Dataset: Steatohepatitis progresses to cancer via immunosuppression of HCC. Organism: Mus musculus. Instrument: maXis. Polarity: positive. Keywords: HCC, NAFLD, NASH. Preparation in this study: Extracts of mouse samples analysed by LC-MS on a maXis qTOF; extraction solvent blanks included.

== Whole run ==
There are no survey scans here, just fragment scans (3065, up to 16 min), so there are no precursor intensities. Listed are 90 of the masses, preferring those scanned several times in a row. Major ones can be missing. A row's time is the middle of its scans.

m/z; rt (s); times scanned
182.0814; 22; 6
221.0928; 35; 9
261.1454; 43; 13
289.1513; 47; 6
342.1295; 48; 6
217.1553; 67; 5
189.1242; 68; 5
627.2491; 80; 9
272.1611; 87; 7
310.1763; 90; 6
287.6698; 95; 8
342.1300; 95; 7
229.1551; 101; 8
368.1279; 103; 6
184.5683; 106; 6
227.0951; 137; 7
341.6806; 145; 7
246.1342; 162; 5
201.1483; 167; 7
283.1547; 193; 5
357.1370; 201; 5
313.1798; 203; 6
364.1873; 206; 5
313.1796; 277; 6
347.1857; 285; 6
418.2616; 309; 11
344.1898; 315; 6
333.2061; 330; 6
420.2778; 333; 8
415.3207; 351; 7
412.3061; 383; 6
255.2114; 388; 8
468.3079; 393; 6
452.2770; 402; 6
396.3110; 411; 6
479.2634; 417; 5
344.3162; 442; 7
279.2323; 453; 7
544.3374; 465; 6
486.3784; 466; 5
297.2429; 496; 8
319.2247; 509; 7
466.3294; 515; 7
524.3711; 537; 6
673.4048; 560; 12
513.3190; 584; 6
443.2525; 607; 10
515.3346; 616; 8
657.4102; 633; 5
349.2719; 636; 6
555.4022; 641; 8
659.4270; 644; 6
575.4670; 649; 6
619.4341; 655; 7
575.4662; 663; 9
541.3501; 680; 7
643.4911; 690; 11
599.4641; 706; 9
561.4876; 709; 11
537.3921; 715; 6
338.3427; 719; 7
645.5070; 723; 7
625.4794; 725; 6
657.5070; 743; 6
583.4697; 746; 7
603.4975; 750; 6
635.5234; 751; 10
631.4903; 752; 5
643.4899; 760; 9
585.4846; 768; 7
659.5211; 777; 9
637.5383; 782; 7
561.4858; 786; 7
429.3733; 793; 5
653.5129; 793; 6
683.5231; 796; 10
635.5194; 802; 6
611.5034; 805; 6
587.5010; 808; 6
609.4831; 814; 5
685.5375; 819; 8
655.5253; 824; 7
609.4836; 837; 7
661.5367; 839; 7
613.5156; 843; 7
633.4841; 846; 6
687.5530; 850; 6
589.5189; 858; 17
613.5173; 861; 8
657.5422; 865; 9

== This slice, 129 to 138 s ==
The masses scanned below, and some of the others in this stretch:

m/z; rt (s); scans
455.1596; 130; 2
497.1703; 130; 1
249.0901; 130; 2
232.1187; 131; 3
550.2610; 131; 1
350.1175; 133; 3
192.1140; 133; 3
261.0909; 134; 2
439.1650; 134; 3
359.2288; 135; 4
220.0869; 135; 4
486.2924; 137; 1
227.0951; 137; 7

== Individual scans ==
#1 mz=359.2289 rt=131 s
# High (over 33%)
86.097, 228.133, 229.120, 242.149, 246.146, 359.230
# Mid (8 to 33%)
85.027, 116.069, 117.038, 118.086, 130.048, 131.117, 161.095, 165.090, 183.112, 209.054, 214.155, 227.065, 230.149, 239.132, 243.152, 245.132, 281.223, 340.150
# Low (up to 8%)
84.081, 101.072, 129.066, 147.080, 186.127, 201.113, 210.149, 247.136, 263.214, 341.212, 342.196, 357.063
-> Tentative composition C16H31N4O5+. Confidence 0.63.
Chance of each structure for C16H30N4O5 [M+H]+: 5% Gln-Ile-Val, CCC(C)C(NC(=O)C(N)CCC(N)=O)C(=O)NC(C(=O)O)C(C)C; 5% Leu-Gln-Val, CC(C)CC(N)C(=O)NC(CCC(N)=O)C(=O)NC(C(=O)O)C(C)C; 5% Leu-Asn-Ile, CCC(C)C(NC(=O)C(CC(N)=O)NC(=O)C(N)CC(C)C)C(=O)O; 5% Ile-Gln-Val, CCC(C)C(N)C(=O)NC(CCC(N)=O)C(=O)NC(C(=O)O)C(C)C; 3% Leu-Asn-Leu, CC(C)CC(N)C(=O)NC(CC(N)=O)C(=O)NC(CC(C)C)C(=O)O; 77% other
Fragment ions: 84.081: C5H10N+; 86.097: C5H12N+; 118.086: C5H12NO2+; 129.066: C5H9N2O2+; 131.117: C6H15N2O+; 147.080: C10H11O+; 161.095: C9H11N3+•; 165.090: C10H13O2+; 183.112: C9H15N2O2+; 186.127: C13H16N+; 201.113: C10H17O4+; 210.149: C12H20NO2+; 214.155: C10H20N3O2+; 228.133: C10H18N3O3+; 229.120: C10H17N2O4+; 230.149: C10H20N3O3+; 242.149: C11H20N3O3+; 246.146: C10H20N3O4+; 359.230: C16H31N4O5+ (precursor)

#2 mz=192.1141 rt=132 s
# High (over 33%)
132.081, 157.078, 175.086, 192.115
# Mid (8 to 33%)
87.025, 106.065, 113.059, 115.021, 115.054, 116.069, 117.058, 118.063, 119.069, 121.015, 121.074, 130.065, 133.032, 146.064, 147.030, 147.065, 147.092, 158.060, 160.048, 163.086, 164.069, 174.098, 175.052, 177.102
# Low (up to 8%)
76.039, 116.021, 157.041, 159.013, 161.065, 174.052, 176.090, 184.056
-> Precursor loses H2O + NH3 to 157.078, CH3NO to 147.092. By mass alone: 147.092 C9H11N2+, 132.081 C9H10N+, 130.065 C9H8N+, 115.054 C9H7+, 106.065 C7H8N+. Commonly read as 130.065 (indole methylene), though other structures fit.

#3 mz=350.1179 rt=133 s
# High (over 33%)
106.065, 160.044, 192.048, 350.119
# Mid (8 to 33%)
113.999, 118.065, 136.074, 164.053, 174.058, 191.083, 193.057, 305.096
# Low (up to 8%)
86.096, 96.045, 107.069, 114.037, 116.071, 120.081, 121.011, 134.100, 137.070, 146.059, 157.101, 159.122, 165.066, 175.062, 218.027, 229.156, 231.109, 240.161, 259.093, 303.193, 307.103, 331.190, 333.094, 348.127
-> Likely Ampicillin, CC1(C)SC2C(NC(=O)C(N)c3ccccc3)C(=O)N2C1C(=O)O or a close isomer (C16H19N3O4S, [M+H]+). This scan alone may not settle the call. Confidence 0.72.
Fragment ions: 86.096: C5H12N+; 96.045: C5H6NO+; 106.065: C7H8N+; 114.037: C5H8NS+; 116.071: C5H10NO2+; 118.065: C8H8N+; 120.081: C8H10N+; 121.011: C7H5S+; 157.101: C12H13+; 164.053: C9H10NS+; 165.066: C8H9N2O2+; 174.058: C7H12NO2S+; 191.083: C10H11N2O2+; 192.048: C10H10NOS+; 218.027: C11H8NO2S+; 305.096: C15H17N2O3S+; 350.119: C16H20N3O4S+ (precursor)

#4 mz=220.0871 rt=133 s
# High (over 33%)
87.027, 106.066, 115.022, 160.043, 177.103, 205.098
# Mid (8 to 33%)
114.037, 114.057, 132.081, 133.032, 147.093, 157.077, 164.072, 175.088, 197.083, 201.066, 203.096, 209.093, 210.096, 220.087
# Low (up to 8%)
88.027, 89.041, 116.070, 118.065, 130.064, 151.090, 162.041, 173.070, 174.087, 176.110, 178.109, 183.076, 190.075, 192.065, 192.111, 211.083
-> By mass alone: 132.081 C9H10N+, 118.065 C8H8N+.

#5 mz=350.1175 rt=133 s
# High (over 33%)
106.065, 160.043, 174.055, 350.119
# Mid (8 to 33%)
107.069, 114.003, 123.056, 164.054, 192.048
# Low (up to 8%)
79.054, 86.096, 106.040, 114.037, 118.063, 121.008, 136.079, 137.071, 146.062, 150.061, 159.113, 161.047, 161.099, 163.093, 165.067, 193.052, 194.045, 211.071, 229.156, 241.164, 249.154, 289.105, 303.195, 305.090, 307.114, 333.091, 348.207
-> [M+H]+ of C16H19N3O4S. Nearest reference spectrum Ampicillin, CC1(C)SC2C(NC(=O)C(N)c3ccccc3)C(=O)N2C1C(=O)O; the fit is partial, so an isomer is as likely. Class: Organoheterocyclic compounds > Lactams.
Fragment ions: 79.054: C6H7+; 106.065: C7H8N+; 114.037: C5H8NS+; 160.043: C6H10NO2S+; 164.054: C9H10NS+; 174.055: C10H8NO2+; 192.048: C10H10NOS+; 211.071: C9H11N2O4+; 333.091: C16H17N2O4S+; 350.119: C16H20N3O4S+ (precursor)

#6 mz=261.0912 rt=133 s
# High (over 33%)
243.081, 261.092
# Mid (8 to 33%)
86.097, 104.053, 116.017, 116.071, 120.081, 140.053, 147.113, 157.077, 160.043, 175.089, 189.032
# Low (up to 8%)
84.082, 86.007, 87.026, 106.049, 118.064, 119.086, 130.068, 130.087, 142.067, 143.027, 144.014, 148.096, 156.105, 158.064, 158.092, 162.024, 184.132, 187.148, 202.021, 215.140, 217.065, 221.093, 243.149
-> Precursor loses H2O to 243.081. By mass alone: 148.096 C6H14NO3+, 130.087 C6H12NO2+, 120.081 C8H10N+, 119.086 C9H11+, 118.064 C8H8N+, 116.071 C5H10NO2+, 106.049 C3H8NO3+, 86.097 C5H12N+. Commonly read as 120.081 (phenylalanine immonium), 86.097 (leucine or isoleucine immonium), though other structures fit. Ranked ion formulas (unconfirmed): C10H17N2O4S+ 0.40.

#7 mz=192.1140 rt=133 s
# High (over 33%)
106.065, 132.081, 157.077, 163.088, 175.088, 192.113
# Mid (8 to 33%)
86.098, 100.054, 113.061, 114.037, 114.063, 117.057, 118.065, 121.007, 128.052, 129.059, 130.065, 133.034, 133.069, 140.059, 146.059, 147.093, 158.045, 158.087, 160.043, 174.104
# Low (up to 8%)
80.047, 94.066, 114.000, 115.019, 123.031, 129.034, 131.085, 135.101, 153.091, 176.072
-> C10H14N3O+; most likely C10H13N3O as [M+H]+. No structure assigned. This scan alone may not settle the call. Confidence 0.80.
Chance of each structure: 23% 4-Hydroxydebrisoquine, N=C(N)N1Cc2ccccc2C(O)C1 as [M+H]+; 8% 4-(Methylnitrosamino)-1-(3-pyridyl)-1-butanol, CN(CCCC(O)c1cccnc1)N=O as [M+H-H2O]+; 69% other
Fragment ions: 94.066: C6H8N+; 106.065: C7H8N+; 117.057: C8H7N+•; 118.065: C8H8N+; 130.065: C9H8N+; 132.081: C9H10N+; 146.059: C9H8NO+; 157.077: C10H9N2+; 175.088: C10H11N2O+; 192.113: C10H14N3O+ (precursor)

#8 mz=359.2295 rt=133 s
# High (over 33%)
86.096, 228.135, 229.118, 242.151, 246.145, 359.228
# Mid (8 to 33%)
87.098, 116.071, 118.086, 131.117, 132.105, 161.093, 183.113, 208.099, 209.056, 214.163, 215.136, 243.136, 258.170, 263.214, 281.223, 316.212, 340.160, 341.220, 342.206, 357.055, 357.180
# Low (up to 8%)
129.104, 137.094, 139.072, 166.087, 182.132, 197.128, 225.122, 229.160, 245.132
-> Tentative composition C16H31N4O5+. Confidence 0.84.
Chance of each structure for C16H30N4O5 [M+H]+: 14% Leu-Asn-Ile, CCC(C)C(NC(=O)C(CC(N)=O)NC(=O)C(N)CC(C)C)C(=O)O; 10% Ile-Asn-Ile, CCC(C)C(N)C(=O)NC(CC(N)=O)C(=O)NC(C(=O)O)C(C)CC; 9% Ile-Asn-Leu, CCC(C)C(N)C(=O)NC(CC(N)=O)C(=O)NC(CC(C)C)C(=O)O; 8% Ile-Gln-Val, CCC(C)C(N)C(=O)NC(CCC(N)=O)C(=O)NC(C(=O)O)C(C)C; 7% Leu-Asn-Leu, CC(C)CC(N)C(=O)NC(CC(N)=O)C(=O)NC(CC(C)C)C(=O)O; 52% other
Fragment ions: 86.096: C5H12N+; 116.071: C5H10NO2+; 118.086: C5H12NO2+; 131.117: C6H15N2O+; 139.072: C3H11N2O4+; 161.093: C6H13N2O3+; 166.087: C9H12NO2+; 183.113: C9H15N2O2+; 197.128: C10H17N2O2+; 225.122: C11H17N2O3+; 228.135: C10H18N3O3+; 229.118: C10H17N2O4+; 242.151: C11H20N3O3+; 243.136: C14H17N3O+•; 246.145: C10H20N3O4+; 258.170: C13H24NO4+; 341.220: C16H29N4O4+; 359.228: C16H31N4O5+ (precursor)

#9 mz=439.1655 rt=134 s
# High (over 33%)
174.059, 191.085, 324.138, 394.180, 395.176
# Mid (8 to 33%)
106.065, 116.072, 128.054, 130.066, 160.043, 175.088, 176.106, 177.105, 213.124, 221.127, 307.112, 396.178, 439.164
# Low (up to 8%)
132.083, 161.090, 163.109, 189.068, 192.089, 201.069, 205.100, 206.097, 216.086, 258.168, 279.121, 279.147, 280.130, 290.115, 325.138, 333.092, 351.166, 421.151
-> C19H27N4O6S+; most likely C19H26N4O6S as [M+H]+. No structure assigned. Confidence 0.85.
Fragment ions: 106.065: C7H8N+; 128.054: C6H10NS+; 160.043: C6H10NO2S+; 163.109: C6H15N2O3+; 174.059: C7H12NO2S+; 175.088: C10H11N2O+; 176.106: C9H12N4+•; 177.105: C7H17N2OS+; 201.069: C8H13N2O2S+; 205.100: C8H17N2O2S+; 213.124: C10H17N2O3+; 216.086: C9H14NO5+; 280.130: C13H18N3O4+; 290.115: C14H16N3O4+; 307.112: C15H19N2O3S+; 324.138: C15H22N3O3S+; 333.092: C16H17N2O4S+; 351.166: C16H23N4O5+; 395.176: C18H27N4O4S+; 439.164: C19H27N4O6S+ (precursor)

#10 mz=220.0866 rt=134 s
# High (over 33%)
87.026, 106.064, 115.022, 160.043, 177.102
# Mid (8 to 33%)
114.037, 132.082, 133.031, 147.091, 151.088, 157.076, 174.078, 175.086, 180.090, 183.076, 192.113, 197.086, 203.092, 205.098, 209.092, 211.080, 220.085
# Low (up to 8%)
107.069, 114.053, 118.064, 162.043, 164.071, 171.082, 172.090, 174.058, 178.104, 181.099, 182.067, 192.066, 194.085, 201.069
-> By mass alone: 106.064 C7H8N+.

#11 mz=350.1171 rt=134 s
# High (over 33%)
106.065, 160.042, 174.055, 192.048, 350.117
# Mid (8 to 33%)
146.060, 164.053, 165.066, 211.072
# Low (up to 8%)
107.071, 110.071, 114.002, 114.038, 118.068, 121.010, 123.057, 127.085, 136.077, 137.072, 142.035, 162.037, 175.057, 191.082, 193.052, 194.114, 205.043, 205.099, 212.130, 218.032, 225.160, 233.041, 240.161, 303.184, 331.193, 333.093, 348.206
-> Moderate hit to Ampicillin, CC1(C)SC2C(NC(=O)C(N)c3ccccc3)C(=O)N2C1C(=O)O; C16H19N3O4S as [M+H]+. The formula is firmer than the structure. (Organoheterocyclic compounds > Lactams).
Fragment ions: 106.065: C7H8N+; 114.038: C5H8NS+; 118.068: C5H12NS+; 146.060: C9H8NO+; 160.042: C6H10NO2S+; 164.053: C9H10NS+; 165.066: C8H9N2O2+; 174.055: C10H8NO2+; 191.082: C10H11N2O2+; 192.048: C10H10NOS+; 211.072: C9H11N2O4+; 350.117: C16H20N3O4S+ (precursor)

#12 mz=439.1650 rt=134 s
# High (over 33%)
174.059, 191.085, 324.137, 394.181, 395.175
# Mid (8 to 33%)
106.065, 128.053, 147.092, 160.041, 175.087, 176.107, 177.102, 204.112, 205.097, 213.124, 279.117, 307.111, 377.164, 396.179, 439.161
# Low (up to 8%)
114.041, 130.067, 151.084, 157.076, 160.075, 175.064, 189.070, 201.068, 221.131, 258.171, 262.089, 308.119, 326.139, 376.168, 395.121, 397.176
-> C19H27N4O6S+; most likely C19H26N4O6S as [M+H]+. No structure assigned. Confidence 0.86.
Fragment ions: 106.065: C7H8N+; 128.053: C6H10NS+; 147.092: C9H11N2+; 157.076: C10H9N2+; 174.059: C7H12NO2S+; 175.087: C10H11N2O+; 176.107: C11H14NO+; 177.102: C10H13N2O+; 189.070: C15H9+; 204.112: C11H14N3O+; 205.097: C11H13N2O2+; 213.124: C10H17N2O3+; 221.131: C9H21N2O2S+; 258.171: C13H24NO4+; 279.117: C14H19N2O2S+; 307.111: C15H19N2O3S+; 324.137: C15H22N3O3S+; 377.164: C18H25N4O3S+; 395.175: C18H27N4O4S+; 439.161: C19H27N4O6S+ (precursor)

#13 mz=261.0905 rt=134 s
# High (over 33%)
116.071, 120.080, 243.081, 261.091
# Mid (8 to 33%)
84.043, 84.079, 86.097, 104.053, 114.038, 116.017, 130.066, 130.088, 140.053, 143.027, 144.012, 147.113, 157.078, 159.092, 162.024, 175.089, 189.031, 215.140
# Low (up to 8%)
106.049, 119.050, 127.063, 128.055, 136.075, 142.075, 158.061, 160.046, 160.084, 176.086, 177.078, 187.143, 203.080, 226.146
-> Precursor loses H2O to 243.081, C3H2O3 to 175.089. Ranked ion formulas (unconfirmed): C10H17N2O4S+ 0.88. If right, neutral C10H16N2O4S, [M+H]+. If C10H17N2O4S+: assigned product ions: 243.081 C10H15N2O3S+, 175.089 C7H15N2OS+, 159.092 C10H11N2+, 147.113 C6H15N2O2+, 144.012 C5H6NO2S+, 143.027 C5H7N2OS+, 140.053 C7H10NS+, 136.075 C8H10NO+, 130.066 C9H8N+, 120.080 C8H10N+, 116.071 C5H10NO2+, 116.017 C4H6NOS+, 114.038 C5H8NS+, 104.053 C4H10NS+, 86.097 C5H12N+.

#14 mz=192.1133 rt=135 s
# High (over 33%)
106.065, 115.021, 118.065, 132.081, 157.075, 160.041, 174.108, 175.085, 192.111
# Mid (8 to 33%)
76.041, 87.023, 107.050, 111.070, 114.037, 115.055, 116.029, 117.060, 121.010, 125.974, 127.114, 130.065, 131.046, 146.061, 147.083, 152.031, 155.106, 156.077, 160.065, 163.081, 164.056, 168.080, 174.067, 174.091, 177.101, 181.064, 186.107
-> C10H14N3O+; most likely C10H13N3O as [M+H]+. No structure assigned.

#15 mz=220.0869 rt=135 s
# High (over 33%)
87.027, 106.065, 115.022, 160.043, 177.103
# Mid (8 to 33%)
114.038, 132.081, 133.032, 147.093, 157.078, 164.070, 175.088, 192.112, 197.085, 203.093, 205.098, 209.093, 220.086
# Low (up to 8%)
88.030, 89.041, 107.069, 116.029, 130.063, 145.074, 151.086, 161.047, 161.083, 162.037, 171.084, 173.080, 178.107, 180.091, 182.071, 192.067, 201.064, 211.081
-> By mass alone: 132.081 C9H10N+, 106.065 C7H8N+.

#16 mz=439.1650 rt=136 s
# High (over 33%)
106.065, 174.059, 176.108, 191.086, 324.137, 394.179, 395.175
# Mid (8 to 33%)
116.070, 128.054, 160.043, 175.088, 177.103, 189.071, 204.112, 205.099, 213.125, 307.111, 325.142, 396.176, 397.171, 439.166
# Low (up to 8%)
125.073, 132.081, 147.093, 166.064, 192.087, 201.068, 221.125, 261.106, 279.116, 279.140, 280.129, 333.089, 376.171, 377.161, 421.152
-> C19H27N4O6S+; most likely C19H26N4O6S as [M+H]+. No structure assigned. Confidence 0.86.
Fragment ions: 106.065: C7H8N+; 116.070: C5H10NO2+; 128.054: C6H10NS+; 132.081: C9H10N+; 160.043: C6H10NO2S+; 166.064: C4H12N3O2S+; 174.059: C7H12NO2S+; 175.088: C10H11N2O+; 176.108: C11H14NO+; 177.103: C10H13N2O+; 189.071: C15H9+; 205.099: C8H17N2O2S+; 213.125: C10H17N2O3+; 221.125: C7H17N4O4+; 261.106: C14H17N2OS+; 279.116: C14H19N2O2S+; 279.140: C16H23O2S+; 280.129: C13H18N3O4+; 307.111: C15H19N2O3S+; 324.137: C15H22N3O3S+; 333.089: C16H17N2O4S+; 395.175: C18H27N4O4S+; 421.152: C19H25N4O5S+; 439.166: C19H27N4O6S+ (precursor)

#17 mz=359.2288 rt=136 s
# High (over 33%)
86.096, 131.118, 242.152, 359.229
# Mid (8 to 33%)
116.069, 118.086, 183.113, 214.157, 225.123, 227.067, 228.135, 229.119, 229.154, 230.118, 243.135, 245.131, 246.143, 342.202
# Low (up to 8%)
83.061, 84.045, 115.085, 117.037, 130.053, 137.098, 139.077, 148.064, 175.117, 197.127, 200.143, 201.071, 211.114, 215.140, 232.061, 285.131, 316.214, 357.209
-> C16H31N4O5+; most likely C16H30N4O5 as [M+H]+. No structure assigned. Confidence 0.94. Class: Carboxylic acids and derivatives.
Chance of each structure for C16H30N4O5 [M+H]+: 18% Ile-Gln-Val, CCC(C)C(N)C(=O)NC(CCC(N)=O)C(=O)NC(C(=O)O)C(C)C; 11% Leu-Gln-Val, CC(C)CC(N)C(=O)NC(CCC(N)=O)C(=O)NC(C(=O)O)C(C)C; 71% other
Fragment ions: 83.061: C4H7N2+; 84.045: C4H6NO+; 86.096: C5H12N+; 118.086: C5H12NO2+; 131.118: C6H15N2O+; 183.113: C9H15N2O2+; 197.127: C10H17N2O2+; 200.143: C14H18N+; 215.140: C10H19N2O3+; 225.123: C11H17N2O3+; 228.135: C10H18N3O3+; 229.119: C10H17N2O4+; 229.154: C11H21N2O3+; 230.118: C14H16NO2+; 243.135: C11H19N2O4+; 342.202: C16H28N3O5+; 359.229: C16H31N4O5+ (precursor)

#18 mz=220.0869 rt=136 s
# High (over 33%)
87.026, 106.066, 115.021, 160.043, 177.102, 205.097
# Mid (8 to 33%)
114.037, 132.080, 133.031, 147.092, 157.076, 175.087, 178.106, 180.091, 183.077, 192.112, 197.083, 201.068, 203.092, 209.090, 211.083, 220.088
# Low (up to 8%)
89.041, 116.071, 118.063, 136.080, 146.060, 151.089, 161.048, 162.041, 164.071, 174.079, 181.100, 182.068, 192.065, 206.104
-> By mass alone: 132.080 C9H10N+.

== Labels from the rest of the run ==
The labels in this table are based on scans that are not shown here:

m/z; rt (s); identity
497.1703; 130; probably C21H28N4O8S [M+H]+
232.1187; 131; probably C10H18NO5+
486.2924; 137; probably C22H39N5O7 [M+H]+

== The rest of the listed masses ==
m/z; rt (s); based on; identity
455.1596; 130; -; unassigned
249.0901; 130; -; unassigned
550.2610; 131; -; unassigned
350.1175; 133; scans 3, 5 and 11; likely Ampicillin or an isomer, C16H19N3O4S [M+H]+
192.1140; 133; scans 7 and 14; probably C10H13N3O [M+H]+
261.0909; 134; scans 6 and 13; unassigned
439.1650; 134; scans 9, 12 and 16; probably C19H26N4O6S [M+H]+
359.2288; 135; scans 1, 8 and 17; probably C16H30N4O5 [M+H]+
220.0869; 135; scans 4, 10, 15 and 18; unassigned
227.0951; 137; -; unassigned